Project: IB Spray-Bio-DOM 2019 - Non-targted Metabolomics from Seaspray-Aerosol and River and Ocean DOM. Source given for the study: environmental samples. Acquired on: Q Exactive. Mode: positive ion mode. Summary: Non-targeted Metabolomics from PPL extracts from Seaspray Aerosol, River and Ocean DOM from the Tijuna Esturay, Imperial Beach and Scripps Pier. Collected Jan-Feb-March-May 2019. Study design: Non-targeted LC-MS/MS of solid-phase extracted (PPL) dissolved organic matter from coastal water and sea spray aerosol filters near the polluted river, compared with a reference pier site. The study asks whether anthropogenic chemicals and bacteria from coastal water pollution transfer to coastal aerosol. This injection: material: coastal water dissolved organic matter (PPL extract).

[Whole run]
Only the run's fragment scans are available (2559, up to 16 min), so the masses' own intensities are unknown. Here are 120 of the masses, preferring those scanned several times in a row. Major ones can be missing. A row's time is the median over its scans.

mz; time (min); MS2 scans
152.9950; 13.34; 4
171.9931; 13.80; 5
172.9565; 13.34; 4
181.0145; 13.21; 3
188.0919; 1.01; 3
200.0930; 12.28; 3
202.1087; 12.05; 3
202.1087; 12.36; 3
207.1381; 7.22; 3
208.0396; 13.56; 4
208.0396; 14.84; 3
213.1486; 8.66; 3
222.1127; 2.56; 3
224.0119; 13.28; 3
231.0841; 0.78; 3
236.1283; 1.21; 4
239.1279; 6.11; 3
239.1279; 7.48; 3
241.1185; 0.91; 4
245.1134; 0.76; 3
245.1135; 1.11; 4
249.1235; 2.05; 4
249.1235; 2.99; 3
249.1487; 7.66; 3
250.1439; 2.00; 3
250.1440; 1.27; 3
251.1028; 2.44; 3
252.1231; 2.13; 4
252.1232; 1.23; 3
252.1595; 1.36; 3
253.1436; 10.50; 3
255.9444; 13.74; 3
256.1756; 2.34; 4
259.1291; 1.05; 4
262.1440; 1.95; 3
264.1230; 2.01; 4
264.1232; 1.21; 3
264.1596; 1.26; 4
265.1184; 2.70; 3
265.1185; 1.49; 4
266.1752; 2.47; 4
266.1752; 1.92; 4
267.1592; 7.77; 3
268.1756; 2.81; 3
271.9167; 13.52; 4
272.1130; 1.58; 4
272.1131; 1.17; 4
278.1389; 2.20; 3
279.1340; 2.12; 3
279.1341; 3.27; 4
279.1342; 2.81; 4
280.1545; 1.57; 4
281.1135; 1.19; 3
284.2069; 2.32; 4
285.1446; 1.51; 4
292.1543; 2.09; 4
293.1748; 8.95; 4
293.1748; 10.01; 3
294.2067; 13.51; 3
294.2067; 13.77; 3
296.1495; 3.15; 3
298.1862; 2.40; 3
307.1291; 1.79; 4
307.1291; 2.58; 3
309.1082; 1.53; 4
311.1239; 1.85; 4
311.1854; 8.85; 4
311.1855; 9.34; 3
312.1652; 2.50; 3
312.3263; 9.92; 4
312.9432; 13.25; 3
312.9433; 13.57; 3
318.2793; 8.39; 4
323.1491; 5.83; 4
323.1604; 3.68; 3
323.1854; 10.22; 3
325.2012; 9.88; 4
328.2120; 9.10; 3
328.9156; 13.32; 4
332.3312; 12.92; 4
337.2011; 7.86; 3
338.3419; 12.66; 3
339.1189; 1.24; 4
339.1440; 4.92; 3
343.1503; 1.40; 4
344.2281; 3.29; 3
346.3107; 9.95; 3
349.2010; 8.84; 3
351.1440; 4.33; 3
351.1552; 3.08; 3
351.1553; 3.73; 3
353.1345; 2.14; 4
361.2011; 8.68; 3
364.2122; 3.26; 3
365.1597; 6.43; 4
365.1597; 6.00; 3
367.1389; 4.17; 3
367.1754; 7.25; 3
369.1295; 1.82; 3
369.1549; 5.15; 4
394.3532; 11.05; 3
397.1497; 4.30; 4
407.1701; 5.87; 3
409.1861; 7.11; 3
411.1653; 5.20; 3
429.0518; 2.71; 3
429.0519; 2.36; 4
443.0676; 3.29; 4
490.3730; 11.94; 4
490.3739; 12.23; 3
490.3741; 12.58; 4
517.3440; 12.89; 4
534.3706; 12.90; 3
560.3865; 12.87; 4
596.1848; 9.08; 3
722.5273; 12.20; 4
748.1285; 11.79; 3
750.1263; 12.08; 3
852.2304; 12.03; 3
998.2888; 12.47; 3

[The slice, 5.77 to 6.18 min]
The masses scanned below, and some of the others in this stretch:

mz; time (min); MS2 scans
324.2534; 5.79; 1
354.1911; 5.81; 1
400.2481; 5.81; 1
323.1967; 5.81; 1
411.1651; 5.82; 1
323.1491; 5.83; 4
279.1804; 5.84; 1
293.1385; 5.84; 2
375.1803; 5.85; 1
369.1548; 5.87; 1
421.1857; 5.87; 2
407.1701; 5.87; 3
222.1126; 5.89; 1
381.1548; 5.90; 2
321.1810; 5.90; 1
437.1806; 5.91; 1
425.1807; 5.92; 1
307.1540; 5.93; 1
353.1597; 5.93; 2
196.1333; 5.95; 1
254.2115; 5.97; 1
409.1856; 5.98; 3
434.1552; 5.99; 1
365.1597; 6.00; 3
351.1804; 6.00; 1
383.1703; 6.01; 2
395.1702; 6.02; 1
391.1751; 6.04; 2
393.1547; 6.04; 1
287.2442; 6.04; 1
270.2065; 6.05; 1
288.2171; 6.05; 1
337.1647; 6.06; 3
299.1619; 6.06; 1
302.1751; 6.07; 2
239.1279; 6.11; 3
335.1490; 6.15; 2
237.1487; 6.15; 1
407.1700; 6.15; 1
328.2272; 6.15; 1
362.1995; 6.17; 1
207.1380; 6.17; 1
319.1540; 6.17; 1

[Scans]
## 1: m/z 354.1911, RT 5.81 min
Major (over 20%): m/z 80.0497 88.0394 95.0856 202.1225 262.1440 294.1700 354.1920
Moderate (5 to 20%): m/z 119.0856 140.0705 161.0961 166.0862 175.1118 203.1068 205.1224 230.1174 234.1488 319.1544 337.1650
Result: The ion is C18H28NO6+.
Peaks:
  m/z 80.0497 C5H6N+
  m/z 88.0394 C3H6NO2+
  m/z 95.0856 C7H11+
  m/z 119.0856 C9H11+
  m/z 140.0705 C7H10NO2+
  m/z 161.0961 C11H13O+
  m/z 166.0862 C9H12NO2+
  m/z 175.1118 C12H15O+
  m/z 202.1225 C13H16NO+
  m/z 203.1068 C13H15O2+
  m/z 205.1224 C13H17O2+
  m/z 234.1488 C14H20NO2+
  m/z 262.1440 C15H20NO3+ (C3H8O3 lost)
  m/z 294.1700 C16H24NO4+ (C2H4O2 lost)
  m/z 319.1544 C18H23O5+ (H2O + NH3 lost)
  m/z 337.1650 C18H25O6+ (NH3 lost)
  m/z 354.1920 C18H28NO6+ precursor

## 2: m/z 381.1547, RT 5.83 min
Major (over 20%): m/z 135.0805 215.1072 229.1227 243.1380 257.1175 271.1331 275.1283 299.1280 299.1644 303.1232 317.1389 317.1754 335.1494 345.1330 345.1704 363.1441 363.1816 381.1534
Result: Likely formula C19H24O8 ([M+H]+, ion C19H25O8+).
Peaks:
  m/z 135.0805 C9H11O+
  m/z 215.1072 C14H15O2+
  m/z 229.1227 C15H17O2+
  m/z 243.1380 C16H19O2+
  m/z 257.1175 C16H17O3+
  m/z 271.1331 C17H19O3+
  m/z 275.1283 C16H19O4+
  m/z 299.1280 C18H19O4+
  m/z 303.1232 C17H19O5+ (C2H6O3 lost)
  m/z 317.1389 C18H21O5+ (CH2O2 + H2O lost)
  m/z 335.1494 C18H23O6+ (CH2O2 lost)
  m/z 345.1330 C19H21O6+ (2 H2O lost)
  m/z 363.1441 C19H23O7+ (H2O lost)
  m/z 381.1534 C19H25O8+ precursor

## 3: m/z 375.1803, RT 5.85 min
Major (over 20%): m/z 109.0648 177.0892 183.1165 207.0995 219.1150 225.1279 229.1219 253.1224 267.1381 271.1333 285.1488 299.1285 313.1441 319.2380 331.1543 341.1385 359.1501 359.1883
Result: The ion is C21H27O6+.
Peaks:
  m/z 109.0648 C7H9O+
  m/z 183.1165 C14H15+
  m/z 225.1279 C16H17O+
  m/z 229.1219 C15H17O2+
  m/z 253.1224 C17H17O2+
  m/z 267.1381 C18H19O2+
  m/z 271.1333 C17H19O3+
  m/z 285.1488 C18H21O3+ (C3H6O3 lost)
  m/z 299.1285 C18H19O4+ (C3H8O2 lost)
  m/z 313.1441 C19H21O4+ (C2H6O2 lost)
  m/z 331.1543 C19H23O5+ (C2H4O lost)
  m/z 341.1385 C20H21O5+
  m/z 359.1501 C20H23O6+ (CH4 lost)

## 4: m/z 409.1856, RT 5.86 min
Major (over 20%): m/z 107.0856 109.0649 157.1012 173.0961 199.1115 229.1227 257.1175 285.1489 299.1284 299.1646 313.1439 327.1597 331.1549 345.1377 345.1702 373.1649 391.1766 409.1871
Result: Likely formula C21H28O8 ([M+H]+, ion C21H29O8+).
Peaks:
  m/z 107.0856 C8H11+
  m/z 109.0649 C7H9O+
  m/z 157.1012 C12H13+
  m/z 173.0961 C12H13O+
  m/z 199.1115 C14H15O+
  m/z 229.1227 C15H17O2+
  m/z 257.1175 C16H17O3+
  m/z 285.1489 C18H21O3+
  m/z 299.1284 C18H19O4+
  m/z 299.1646 C19H23O3+
  m/z 313.1439 C19H21O4+
  m/z 327.1597 C20H23O4+
  m/z 331.1549 C19H23O5+ (C2H6O3 lost)
  m/z 345.1702 C20H25O5+ (CH2O2 + H2O lost)
  m/z 373.1649 C21H25O6+ (2 H2O lost)
  m/z 391.1766 C21H27O7+ (H2O lost)
  m/z 409.1871 C21H29O8+ precursor

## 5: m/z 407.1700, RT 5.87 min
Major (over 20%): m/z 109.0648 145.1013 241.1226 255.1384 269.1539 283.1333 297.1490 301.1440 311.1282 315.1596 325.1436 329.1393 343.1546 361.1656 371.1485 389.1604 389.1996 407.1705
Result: The ion is C21H27O8+.
Peaks:
  m/z 109.0648 C7H9O+
  m/z 145.1013 C11H13+
  m/z 241.1226 C16H17O2+
  m/z 255.1384 C17H19O2+
  m/z 269.1539 C18H21O2+
  m/z 283.1333 C18H19O3+
  m/z 297.1490 C19H21O3+
  m/z 301.1440 C18H21O4+
  m/z 311.1282 C19H19O4+
  m/z 315.1596 C19H23O4+ (C2H4O4 lost)
  m/z 325.1436 C20H21O4+
  m/z 329.1393 C19H21O5+ (C2H6O3 lost)
  m/z 343.1546 C20H23O5+ (CH2O2 + H2O lost)
  m/z 361.1656 C20H25O6+ (CH2O2 lost)
  m/z 371.1485 C21H23O6+ (2 H2O lost)
  m/z 389.1604 C21H25O7+ (H2O lost)
  m/z 407.1705 C21H27O8+ precursor

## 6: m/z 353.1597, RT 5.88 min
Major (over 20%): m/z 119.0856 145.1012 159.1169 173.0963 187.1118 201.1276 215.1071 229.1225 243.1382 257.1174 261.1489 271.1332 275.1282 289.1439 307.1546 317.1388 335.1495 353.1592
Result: Likely formula C18H24O7 ([M+H]+, ion C18H25O7+).
Peaks:
  m/z 119.0856 C9H11+
  m/z 145.1012 C11H13+
  m/z 159.1169 C12H15+
  m/z 173.0963 C12H13O+
  m/z 187.1118 C13H15O+
  m/z 201.1276 C14H17O+
  m/z 215.1071 C14H15O2+
  m/z 229.1225 C15H17O2+
  m/z 243.1382 C16H19O2+
  m/z 257.1174 C16H17O3+
  m/z 261.1489 C16H21O3+ (C2H4O4 lost)
  m/z 271.1332 C17H19O3+
  m/z 275.1282 C16H19O4+ (C2H6O3 lost)
  m/z 289.1439 C17H21O4+ (CH2O2 + H2O lost)
  m/z 307.1546 C17H23O5+ (CH2O2 lost)
  m/z 317.1388 C18H21O5+ (2 H2O lost)
  m/z 335.1495 C18H23O6+ (H2O lost)
  m/z 353.1592 C18H25O7+ precursor

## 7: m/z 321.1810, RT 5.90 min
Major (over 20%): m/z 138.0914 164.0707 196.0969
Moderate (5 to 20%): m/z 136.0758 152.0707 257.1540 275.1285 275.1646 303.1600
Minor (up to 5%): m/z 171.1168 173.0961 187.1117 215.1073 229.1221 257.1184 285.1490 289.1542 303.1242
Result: Tentative composition C17H25N2O4+.
Peaks:
  m/z 136.0758 C8H10NO+
  m/z 138.0914 C8H12NO+
  m/z 152.0707 C8H10NO2+
  m/z 164.0707 C9H10NO2+
  m/z 171.1168 C13H15+
  m/z 173.0961 C12H13O+
  m/z 187.1117 C13H15O+
  m/z 196.0969 C10H14NO3+
  m/z 215.1073 C14H15O2+
  m/z 229.1221 C15H17O2+ (C2H8N2O2 lost)
  m/z 275.1285 C16H19O4+ (CH6N2 lost)
  m/z 289.1542 C16H21N2O3+ (CH4O lost)

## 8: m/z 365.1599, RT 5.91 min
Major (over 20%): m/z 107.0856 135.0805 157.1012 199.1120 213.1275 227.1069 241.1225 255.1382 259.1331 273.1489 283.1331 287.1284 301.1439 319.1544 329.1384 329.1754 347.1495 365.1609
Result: The ion is C19H25O7+.
Peaks:
  m/z 107.0856 C8H11+
  m/z 135.0805 C9H11O+
  m/z 157.1012 C12H13+
  m/z 199.1120 C14H15O+
  m/z 213.1275 C15H17O+
  m/z 227.1069 C15H15O2+
  m/z 241.1225 C16H17O2+
  m/z 255.1382 C17H19O2+
  m/z 259.1331 C16H19O3+
  m/z 273.1489 C17H21O3+ (C2H4O4 lost)
  m/z 283.1331 C18H19O3+
  m/z 287.1284 C17H19O4+ (C2H6O3 lost)
  m/z 301.1439 C18H21O4+ (CH2O2 + H2O lost)
  m/z 319.1544 C18H23O5+ (CH2O2 lost)
  m/z 329.1384 C19H21O5+ (2 H2O lost)
  m/z 347.1495 C19H23O6+ (H2O lost)
  m/z 365.1609 C19H25O7+ precursor

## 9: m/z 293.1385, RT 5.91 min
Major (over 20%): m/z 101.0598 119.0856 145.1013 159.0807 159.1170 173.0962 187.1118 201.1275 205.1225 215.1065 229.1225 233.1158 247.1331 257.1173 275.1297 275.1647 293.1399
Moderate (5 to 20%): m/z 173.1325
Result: The ion is C16H21O5+.
Peaks:
  m/z 101.0598 C5H9O2+
  m/z 119.0856 C9H11+
  m/z 145.1013 C11H13+
  m/z 159.0807 C11H11O+
  m/z 159.1170 C12H15+
  m/z 173.0962 C12H13O+
  m/z 173.1325 C13H17+
  m/z 187.1118 C13H15O+
  m/z 201.1275 C14H17O+ (C2H4O4 lost)
  m/z 205.1225 C13H17O2+ (C3H4O3 lost)
  m/z 215.1065 C14H15O2+ (C2H6O3 lost)
  m/z 229.1225 C15H17O2+ (CH2O2 + H2O lost)
  m/z 247.1331 C15H19O3+ (CH2O2 lost)
  m/z 257.1173 C16H17O3+ (2 H2O lost)
  m/z 293.1399 C16H21O5+ precursor

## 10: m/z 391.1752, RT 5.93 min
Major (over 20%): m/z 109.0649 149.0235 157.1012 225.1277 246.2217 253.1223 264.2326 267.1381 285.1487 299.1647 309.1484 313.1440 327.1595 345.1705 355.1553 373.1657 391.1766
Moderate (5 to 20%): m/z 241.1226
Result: Appears at about the same time as scan 4, and together they fit one molecule, C21H28O8, as [M+H]+ there and [M+H-H2O]+ here. That would make the ion C21H27O7+.
Peaks:
  m/z 109.0649 C7H9O+
  m/z 149.0235 C8H5O3+
  m/z 157.1012 C12H13+
  m/z 225.1277 C16H17O+
  m/z 241.1226 C16H17O2+
  m/z 253.1223 C17H17O2+
  m/z 267.1381 C18H19O2+
  m/z 285.1487 C18H21O3+
  m/z 299.1647 C19H23O3+ (C2H4O4 lost)
  m/z 309.1484 C20H21O3+
  m/z 313.1440 C19H21O4+ (C2H6O3 lost)
  m/z 327.1595 C20H23O4+ (CH2O2 + H2O lost)
  m/z 345.1705 C20H25O5+ (CH2O2 lost)
  m/z 355.1553 C21H23O5+ (2 H2O lost)
  m/z 373.1657 C21H25O6+ (H2O lost)
  m/z 391.1766 C21H27O7+ precursor

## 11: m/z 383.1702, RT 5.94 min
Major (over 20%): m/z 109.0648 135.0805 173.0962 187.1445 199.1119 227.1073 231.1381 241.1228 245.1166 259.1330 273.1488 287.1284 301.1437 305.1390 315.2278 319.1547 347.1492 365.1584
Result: Likely formula C19H26O8 ([M+H]+, ion C19H27O8+).
Peaks:
  m/z 109.0648 C7H9O+
  m/z 135.0805 C9H11O+
  m/z 173.0962 C12H13O+
  m/z 199.1119 C14H15O+
  m/z 231.1381 C15H19O2+
  m/z 241.1228 C16H17O2+
  m/z 245.1166 C15H17O3+
  m/z 259.1330 C16H19O3+
  m/z 273.1488 C17H21O3+
  m/z 287.1284 C17H19O4+
  m/z 301.1437 C18H21O4+
  m/z 305.1390 C17H21O5+ (C2H6O3 lost)
  m/z 319.1547 C18H23O5+ (CH2O2 + H2O lost)
  m/z 347.1492 C19H23O6+ (2 H2O lost)

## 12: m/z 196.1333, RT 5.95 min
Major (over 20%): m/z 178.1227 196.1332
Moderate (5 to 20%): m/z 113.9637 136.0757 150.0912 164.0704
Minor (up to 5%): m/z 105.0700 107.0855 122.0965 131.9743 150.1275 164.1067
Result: The ion is C11H18NO2+.
Peaks:
  m/z 136.0757 C8H10NO+ (C3H8O lost)
  m/z 150.0912 C9H12NO+ (C2H6O lost)
  m/z 150.1275 C10H16N+ (CH2O2 lost)
  m/z 178.1227 C11H16NO+ (H2O lost)
  m/z 196.1332 C11H18NO2+ precursor

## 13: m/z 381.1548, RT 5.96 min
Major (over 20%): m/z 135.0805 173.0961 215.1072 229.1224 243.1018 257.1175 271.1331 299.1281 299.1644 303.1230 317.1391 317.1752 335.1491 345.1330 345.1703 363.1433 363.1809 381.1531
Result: Likely formula C19H24O8 ([M+H]+, ion C19H25O8+).
Peaks:
  m/z 135.0805 C9H11O+
  m/z 173.0961 C12H13O+
  m/z 215.1072 C14H15O2+
  m/z 229.1224 C15H17O2+
  m/z 243.1018 C15H15O3+
  m/z 257.1175 C16H17O3+
  m/z 271.1331 C17H19O3+
  m/z 299.1281 C18H19O4+
  m/z 303.1230 C17H19O5+ (C2H6O3 lost)
  m/z 317.1391 C18H21O5+ (CH2O2 + H2O lost)
  m/z 335.1491 C18H23O6+ (CH2O2 lost)
  m/z 345.1330 C19H21O6+ (2 H2O lost)
  m/z 363.1433 C19H23O7+ (H2O lost)
  m/z 381.1531 C19H25O8+ precursor

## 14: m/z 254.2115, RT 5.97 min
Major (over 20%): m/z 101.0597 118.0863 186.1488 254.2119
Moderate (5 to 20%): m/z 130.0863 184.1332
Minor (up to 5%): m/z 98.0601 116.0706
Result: The ion is C15H28NO2+.
Peaks:
  m/z 101.0597 C5H9O2+
  m/z 116.0706 C5H10NO2+
  m/z 118.0863 C5H12NO2+
  m/z 130.0863 C6H12NO2+
  m/z 184.1332 C10H18NO2+ (C5H10 lost)
  m/z 186.1488 C10H20NO2+ (C5H8 lost)
  m/z 254.2119 C15H28NO2+ precursor

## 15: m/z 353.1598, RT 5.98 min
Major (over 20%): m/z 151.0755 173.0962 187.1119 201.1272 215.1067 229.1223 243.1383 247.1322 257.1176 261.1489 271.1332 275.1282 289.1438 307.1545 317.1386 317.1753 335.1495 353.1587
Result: Likely formula C18H24O7 ([M+H]+, ion C18H25O7+).
Peaks:
  m/z 151.0755 C9H11O2+
  m/z 173.0962 C12H13O+
  m/z 187.1119 C13H15O+
  m/z 201.1272 C14H17O+
  m/z 215.1067 C14H15O2+
  m/z 229.1223 C15H17O2+
  m/z 243.1383 C16H19O2+
  m/z 247.1322 C15H19O3+
  m/z 257.1176 C16H17O3+
  m/z 261.1489 C16H21O3+ (C2H4O4 lost)
  m/z 271.1332 C17H19O3+
  m/z 275.1282 C16H19O4+ (C2H6O3 lost)
  m/z 289.1438 C17H21O4+ (CH2O2 + H2O lost)
  m/z 307.1545 C17H23O5+ (CH2O2 lost)
  m/z 317.1386 C18H21O5+ (2 H2O lost)
  m/z 335.1495 C18H23O6+ (H2O lost)
  m/z 353.1587 C18H25O7+ precursor

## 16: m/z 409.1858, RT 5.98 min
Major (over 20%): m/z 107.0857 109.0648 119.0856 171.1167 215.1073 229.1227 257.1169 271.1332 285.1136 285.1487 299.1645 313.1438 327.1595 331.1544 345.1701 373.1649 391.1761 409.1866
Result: Likely formula C21H28O8 ([M+H]+, ion C21H29O8+). Likely class: Prenol lipids.
Peaks:
  m/z 107.0857 C8H11+
  m/z 109.0648 C7H9O+
  m/z 119.0856 C9H11+
  m/z 171.1167 C13H15+
  m/z 215.1073 C14H15O2+
  m/z 229.1227 C15H17O2+
  m/z 257.1169 C16H17O3+
  m/z 271.1332 C17H19O3+
  m/z 285.1487 C18H21O3+
  m/z 299.1645 C19H23O3+
  m/z 313.1438 C19H21O4+
  m/z 327.1595 C20H23O4+
  m/z 331.1544 C19H23O5+ (C2H6O3 lost)
  m/z 345.1701 C20H25O5+ (CH2O2 + H2O lost)
  m/z 373.1649 C21H25O6+ (2 H2O lost)
  m/z 391.1761 C21H27O7+ (H2O lost)
  m/z 409.1866 C21H29O8+ precursor

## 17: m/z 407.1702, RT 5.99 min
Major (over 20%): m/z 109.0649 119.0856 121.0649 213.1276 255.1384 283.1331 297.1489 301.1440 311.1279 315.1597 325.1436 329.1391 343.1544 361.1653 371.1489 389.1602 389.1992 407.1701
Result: The ion is C21H27O8+.
Peaks:
  m/z 109.0649 C7H9O+
  m/z 119.0856 C9H11+
  m/z 121.0649 C8H9O+
  m/z 213.1276 C15H17O+
  m/z 255.1384 C17H19O2+
  m/z 283.1331 C18H19O3+
  m/z 297.1489 C19H21O3+
  m/z 301.1440 C18H21O4+
  m/z 311.1279 C19H19O4+
  m/z 315.1597 C19H23O4+ (C2H4O4 lost)
  m/z 325.1436 C20H21O4+
  m/z 329.1391 C19H21O5+ (C2H6O3 lost)
  m/z 343.1544 C20H23O5+ (CH2O2 + H2O lost)
  m/z 361.1653 C20H25O6+ (CH2O2 lost)
  m/z 371.1489 C21H23O6+ (2 H2O lost)
  m/z 389.1602 C21H25O7+ (H2O lost)
  m/z 407.1701 C21H27O8+ precursor

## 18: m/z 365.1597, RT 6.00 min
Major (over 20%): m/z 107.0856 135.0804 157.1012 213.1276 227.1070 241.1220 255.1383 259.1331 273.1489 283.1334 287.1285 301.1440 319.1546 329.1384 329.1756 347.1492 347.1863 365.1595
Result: Appears at about the same time as scan 11, and together they fit one molecule, C19H26O8, as [M+H]+ there and [M+H-H2O]+ here. That would make the ion C19H25O7+.
Peaks:
  m/z 107.0856 C8H11+
  m/z 135.0804 C9H11O+
  m/z 157.1012 C12H13+
  m/z 213.1276 C15H17O+
  m/z 227.1070 C15H15O2+
  m/z 241.1220 C16H17O2+
  m/z 255.1383 C17H19O2+
  m/z 259.1331 C16H19O3+
  m/z 273.1489 C17H21O3+ (C2H4O4 lost)
  m/z 283.1334 C18H19O3+
  m/z 287.1285 C17H19O4+ (C2H6O3 lost)
  m/z 301.1440 C18H21O4+ (CH2O2 + H2O lost)
  m/z 319.1546 C18H23O5+ (CH2O2 lost)
  m/z 329.1384 C19H21O5+ (2 H2O lost)
  m/z 347.1492 C19H23O6+ (H2O lost)
  m/z 365.1595 C19H25O7+ precursor

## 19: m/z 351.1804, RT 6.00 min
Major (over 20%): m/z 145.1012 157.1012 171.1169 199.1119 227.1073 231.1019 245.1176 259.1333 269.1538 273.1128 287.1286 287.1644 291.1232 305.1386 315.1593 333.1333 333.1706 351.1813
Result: Likely formula C19H26O6 ([M+H]+, ion C19H27O6+).
Peaks:
  m/z 145.1012 C11H13+
  m/z 157.1012 C12H13+
  m/z 171.1169 C13H15+
  m/z 199.1119 C14H15O+
  m/z 231.1019 C14H15O3+
  m/z 245.1176 C15H17O3+
  m/z 259.1333 C16H19O3+ (C3H8O3 lost)
  m/z 269.1538 C18H21O2+
  m/z 273.1128 C16H17O4+
  m/z 287.1286 C17H19O4+
  m/z 287.1644 C18H23O3+ (CH2O2 + H2O lost)
  m/z 291.1232 C16H19O5+ (C3H8O lost)
  m/z 305.1386 C17H21O5+ (C2H6O lost)
  m/z 315.1593 C19H23O4+ (2 H2O lost)
  m/z 333.1706 C19H25O5+ (H2O lost)
  m/z 351.1813 C19H27O6+ precursor

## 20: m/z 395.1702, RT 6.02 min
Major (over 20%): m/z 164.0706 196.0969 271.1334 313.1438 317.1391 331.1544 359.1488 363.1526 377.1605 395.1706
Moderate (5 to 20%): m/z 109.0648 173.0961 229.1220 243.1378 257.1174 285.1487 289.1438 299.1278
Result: Likely formula C20H26O8 ([M+H]+, ion C20H27O8+).
Peaks:
  m/z 109.0648 C7H9O+
  m/z 173.0961 C12H13O+
  m/z 229.1220 C15H17O2+
  m/z 243.1378 C16H19O2+
  m/z 257.1174 C16H17O3+
  m/z 271.1334 C17H19O3+
  m/z 285.1487 C18H21O3+
  m/z 289.1438 C17H21O4+
  m/z 299.1278 C18H19O4+
  m/z 313.1438 C19H21O4+
  m/z 317.1391 C18H21O5+ (C2H6O3 lost)
  m/z 331.1544 C19H23O5+ (CH2O2 + H2O lost)
  m/z 359.1488 C20H23O6+ (2 H2O lost)
  m/z 377.1605 C20H25O7+ (H2O lost)
  m/z 395.1706 C20H27O8+ precursor

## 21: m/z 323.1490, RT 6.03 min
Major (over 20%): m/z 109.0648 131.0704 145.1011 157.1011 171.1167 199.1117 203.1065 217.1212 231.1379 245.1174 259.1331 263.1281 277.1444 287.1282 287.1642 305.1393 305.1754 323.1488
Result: Likely formula C17H22O6 ([M+H]+, ion C17H23O6+).
Peaks:
  m/z 109.0648 C7H9O+
  m/z 131.0704 C6H11O3+
  m/z 145.1011 C11H13+
  m/z 157.1011 C12H13+
  m/z 171.1167 C13H15+
  m/z 199.1117 C14H15O+
  m/z 203.1065 C13H15O2+
  m/z 231.1379 C15H19O2+ (C2H4O4 lost)
  m/z 245.1174 C15H17O3+ (C2H6O3 lost)
  m/z 259.1331 C16H19O3+ (CH2O2 + H2O lost)
  m/z 263.1281 C15H19O4+ (C2H4O2 lost)
  m/z 277.1444 C16H21O4+ (CH2O2 lost)
  m/z 287.1282 C17H19O4+ (2 H2O lost)
  m/z 305.1393 C17H21O5+ (H2O lost)
  m/z 323.1488 C17H23O6+ precursor

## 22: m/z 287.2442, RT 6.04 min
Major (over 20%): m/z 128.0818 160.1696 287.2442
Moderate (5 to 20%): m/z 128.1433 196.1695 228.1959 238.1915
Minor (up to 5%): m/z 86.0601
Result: Likely formula C14H30N4O2 ([M+H]+, ion C14H31N4O2+).
Peaks:
  m/z 128.0818 C5H10N3O+
  m/z 128.1433 C8H18N+
  m/z 160.1696 C9H22NO+
  m/z 196.1695 C12H22NO+ (C2H9N3O lost)
  m/z 228.1959 C13H26NO2+ (CH5N3 lost)
  m/z 238.1915 C13H24N3O+
  m/z 287.2442 C14H31N4O2+ precursor

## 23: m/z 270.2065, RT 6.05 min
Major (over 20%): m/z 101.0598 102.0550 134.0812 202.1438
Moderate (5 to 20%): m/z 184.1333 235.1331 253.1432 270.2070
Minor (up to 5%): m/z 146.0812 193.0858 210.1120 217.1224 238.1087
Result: The ion is C15H28NO3+. Likely class: Carboxylic acids and derivatives.
Peaks:
  m/z 101.0598 C5H9O2+
  m/z 102.0550 C4H8NO2+
  m/z 134.0812 C5H12NO3+
  m/z 146.0812 C6H12NO3+
  m/z 184.1333 C10H18NO2+ (C5H10O lost)
  m/z 202.1438 C10H20NO3+ (C5H8 lost)
  m/z 270.2070 C15H28NO3+ precursor

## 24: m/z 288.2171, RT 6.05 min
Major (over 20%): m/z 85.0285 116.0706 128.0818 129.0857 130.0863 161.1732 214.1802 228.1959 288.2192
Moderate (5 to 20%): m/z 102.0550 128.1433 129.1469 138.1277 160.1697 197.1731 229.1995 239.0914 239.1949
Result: Precursor loses C2H4O2 to 228.1959. Fragments with one fitting formula: 160.1697 C9H22NO+, 138.1277 C9H16N+, 130.0863 C6H12NO2+, 128.1433 C8H18N+, 116.0706 C5H10NO2+, 102.0550 C4H8NO2+, 85.0285 C4H5O2+.

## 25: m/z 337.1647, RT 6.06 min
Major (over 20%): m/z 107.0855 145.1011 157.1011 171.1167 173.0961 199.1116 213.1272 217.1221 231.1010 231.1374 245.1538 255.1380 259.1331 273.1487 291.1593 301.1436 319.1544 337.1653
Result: Likely formula C18H24O6 ([M+H]+, ion C18H25O6+).
Peaks:
  m/z 107.0855 C8H11+
  m/z 145.1011 C11H13+
  m/z 157.1011 C12H13+
  m/z 171.1167 C13H15+
  m/z 173.0961 C12H13O+
  m/z 199.1116 C14H15O+
  m/z 213.1272 C15H17O+
  m/z 217.1221 C14H17O2+
  m/z 231.1010 C14H15O3+
  m/z 231.1374 C15H19O2+
  m/z 245.1538 C16H21O2+ (C2H4O4 lost)
  m/z 255.1380 C17H19O2+
  m/z 259.1331 C16H19O3+ (C2H6O3 lost)
  m/z 273.1487 C17H21O3+ (CH2O2 + H2O lost)
  m/z 291.1593 C17H23O4+ (CH2O2 lost)
  m/z 301.1436 C18H21O4+ (2 H2O lost)
  m/z 319.1544 C18H23O5+ (H2O lost)
  m/z 337.1653 C18H25O6+ precursor

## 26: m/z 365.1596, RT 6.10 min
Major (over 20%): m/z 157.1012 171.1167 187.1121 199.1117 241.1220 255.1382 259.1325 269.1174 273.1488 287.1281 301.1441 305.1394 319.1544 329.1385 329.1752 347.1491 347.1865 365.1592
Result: Comes out with scan 11, and together they fit one molecule, C19H26O8, as [M+H]+ there and [M+H-H2O]+ here. The ion is then C19H25O7+.
Peaks:
  m/z 157.1012 C12H13+
  m/z 171.1167 C13H15+
  m/z 187.1121 C13H15O+
  m/z 199.1117 C14H15O+
  m/z 241.1220 C16H17O2+
  m/z 255.1382 C17H19O2+
  m/z 259.1325 C16H19O3+
  m/z 269.1174 C17H17O3+
  m/z 273.1488 C17H21O3+ (C2H4O4 lost)
  m/z 287.1281 C17H19O4+ (C2H6O3 lost)
  m/z 301.1441 C18H21O4+ (CH2O2 + H2O lost)
  m/z 305.1394 C17H21O5+ (C2H4O2 lost)
  m/z 319.1544 C18H23O5+ (CH2O2 lost)
  m/z 329.1385 C19H21O5+ (2 H2O lost)
  m/z 347.1491 C19H23O6+ (H2O lost)
  m/z 365.1592 C19H25O7+ precursor

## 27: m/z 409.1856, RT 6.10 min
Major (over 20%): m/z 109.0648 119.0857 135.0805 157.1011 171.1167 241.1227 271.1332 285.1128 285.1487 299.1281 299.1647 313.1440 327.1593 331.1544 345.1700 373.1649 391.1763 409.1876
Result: Likely formula C21H28O8 ([M+H]+, ion C21H29O8+). Likely class: Prenol lipids.
Candidates for C21H28O8 [M+H]+, with the chance of each:
  COC1=CC(=O)C2CC3OC(=O)CC4C(C)(O)C(OC)C(O)C(C2(C)C1=O)C34C: 8%
  COC1=C(C)C2(O)CC(=O)OC3CC4C(C)C(O)C(O)C(=O)C4(C)C(C1=O)C32C (in silico): 8%
  COC1=CC(C)C2CC3OC(=O)CC4(O)C(C)(O)C(O)C(=O)C(C2(C)C1=O)C34C (in silico): 3%
  none of these: 81%
Peaks:
  m/z 109.0648 C7H9O+
  m/z 119.0857 C9H11+
  m/z 135.0805 C9H11O+
  m/z 157.1011 C12H13+
  m/z 171.1167 C13H15+
  m/z 241.1227 C16H17O2+
  m/z 271.1332 C17H19O3+
  m/z 285.1487 C18H21O3+
  m/z 299.1281 C18H19O4+
  m/z 299.1647 C19H23O3+
  m/z 313.1440 C19H21O4+
  m/z 327.1593 C20H23O4+
  m/z 331.1544 C19H23O5+ (C2H6O3 lost)
  m/z 345.1700 C20H25O5+ (CH2O2 + H2O lost)
  m/z 373.1649 C21H25O6+ (2 H2O lost)
  m/z 391.1763 C21H27O7+ (H2O lost)
  m/z 409.1876 C21H29O8+ precursor

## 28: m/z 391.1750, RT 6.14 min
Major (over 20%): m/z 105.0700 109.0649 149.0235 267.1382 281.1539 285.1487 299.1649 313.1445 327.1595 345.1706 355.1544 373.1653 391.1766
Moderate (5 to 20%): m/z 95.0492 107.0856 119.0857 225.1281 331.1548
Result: This mass peaks at the same time as that of scan 4, and the two masses fit one molecule, C21H28O8, as [M+H]+ there and [M+H-H2O]+ here. So this ion is probably C21H27O7+.
Peaks:
  m/z 95.0492 C6H7O+
  m/z 105.0700 C8H9+
  m/z 107.0856 C8H11+
  m/z 109.0649 C7H9O+
  m/z 119.0857 C9H11+
  m/z 149.0235 C8H5O3+
  m/z 225.1281 C16H17O+
  m/z 267.1382 C18H19O2+
  m/z 281.1539 C19H21O2+
  m/z 285.1487 C18H21O3+
  m/z 299.1649 C19H23O3+ (C2H4O4 lost)
  m/z 313.1445 C19H21O4+ (C2H6O3 lost)
  m/z 327.1595 C20H23O4+ (CH2O2 + H2O lost)
  m/z 331.1548 C19H23O5+ (C2H4O2 lost)
  m/z 345.1706 C20H25O5+ (CH2O2 lost)
  m/z 355.1544 C21H23O5+ (2 H2O lost)
  m/z 373.1653 C21H25O6+ (H2O lost)
  m/z 391.1766 C21H27O7+ precursor

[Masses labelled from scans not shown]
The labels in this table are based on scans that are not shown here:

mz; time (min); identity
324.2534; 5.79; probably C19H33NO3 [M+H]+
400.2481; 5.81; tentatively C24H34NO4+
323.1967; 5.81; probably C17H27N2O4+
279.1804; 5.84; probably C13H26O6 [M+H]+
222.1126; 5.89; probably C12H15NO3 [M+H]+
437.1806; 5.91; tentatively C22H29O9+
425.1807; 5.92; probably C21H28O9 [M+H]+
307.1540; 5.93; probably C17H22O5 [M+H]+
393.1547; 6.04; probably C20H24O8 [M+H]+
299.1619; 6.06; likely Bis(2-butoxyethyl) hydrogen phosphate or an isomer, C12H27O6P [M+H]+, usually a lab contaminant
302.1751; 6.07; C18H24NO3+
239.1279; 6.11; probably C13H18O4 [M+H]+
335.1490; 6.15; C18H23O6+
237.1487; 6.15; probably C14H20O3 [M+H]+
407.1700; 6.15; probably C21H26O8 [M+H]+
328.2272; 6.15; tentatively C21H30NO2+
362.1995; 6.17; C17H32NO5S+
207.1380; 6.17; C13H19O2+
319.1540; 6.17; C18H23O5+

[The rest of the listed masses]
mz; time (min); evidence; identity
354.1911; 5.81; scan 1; C18H28NO6+
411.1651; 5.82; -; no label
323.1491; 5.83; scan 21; probably C17H22O6 [M+H]+
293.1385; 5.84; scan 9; C16H21O5+
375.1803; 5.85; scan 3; C21H27O6+
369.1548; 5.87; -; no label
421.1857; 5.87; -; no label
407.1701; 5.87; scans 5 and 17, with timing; probably [M+H-H2O]+ of the molecule that gives 425.1807 (C21H28O9)
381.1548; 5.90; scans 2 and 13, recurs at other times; probably C19H24O8 [M+H]+ (perhaps background, or a peak's tail)
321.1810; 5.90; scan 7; tentatively C17H25N2O4+
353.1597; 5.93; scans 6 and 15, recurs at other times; probably C18H24O7 [M+H]+ (perhaps background, or a peak's tail)
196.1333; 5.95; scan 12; C11H18NO2+
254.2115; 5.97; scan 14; C15H28NO2+
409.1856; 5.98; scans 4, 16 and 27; probably C21H28O8 [M+H]+
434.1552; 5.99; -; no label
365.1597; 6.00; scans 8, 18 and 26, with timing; probably [M+H-H2O]+ of the molecule that gives 383.1703 (C19H26O8)
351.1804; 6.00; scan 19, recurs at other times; probably C19H26O6 [M+H]+ (perhaps background, or a peak's tail)
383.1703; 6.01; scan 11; probably C19H26O8 [M+H]+
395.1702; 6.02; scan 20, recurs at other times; probably C20H26O8 [M+H]+ (perhaps background, or a peak's tail)
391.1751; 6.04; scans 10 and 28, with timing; probably [M+H-H2O]+ of the molecule that gives 409.1856 (C21H28O8)
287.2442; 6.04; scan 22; probably C14H30N4O2 [M+H]+
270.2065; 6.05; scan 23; C15H28NO3+
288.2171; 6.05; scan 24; no label
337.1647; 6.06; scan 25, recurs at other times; probably C18H24O6 [M+H]+ (perhaps background, or a peak's tail)

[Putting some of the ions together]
- At 5.92 min, 2 masses probably come from one molecule, C21H28O9: 425.1807 [M+H]+ and 407.1701 [M+H-H2O]+.
- At 5.98 min, 2 masses probably come from one molecule, C21H28O8: 409.1856 [M+H]+ and 391.1751 [M+H-H2O]+.
- At 6.01 min, 2 masses probably come from one molecule, C19H26O8: 383.1703 [M+H]+ and 365.1597 [M+H-H2O]+.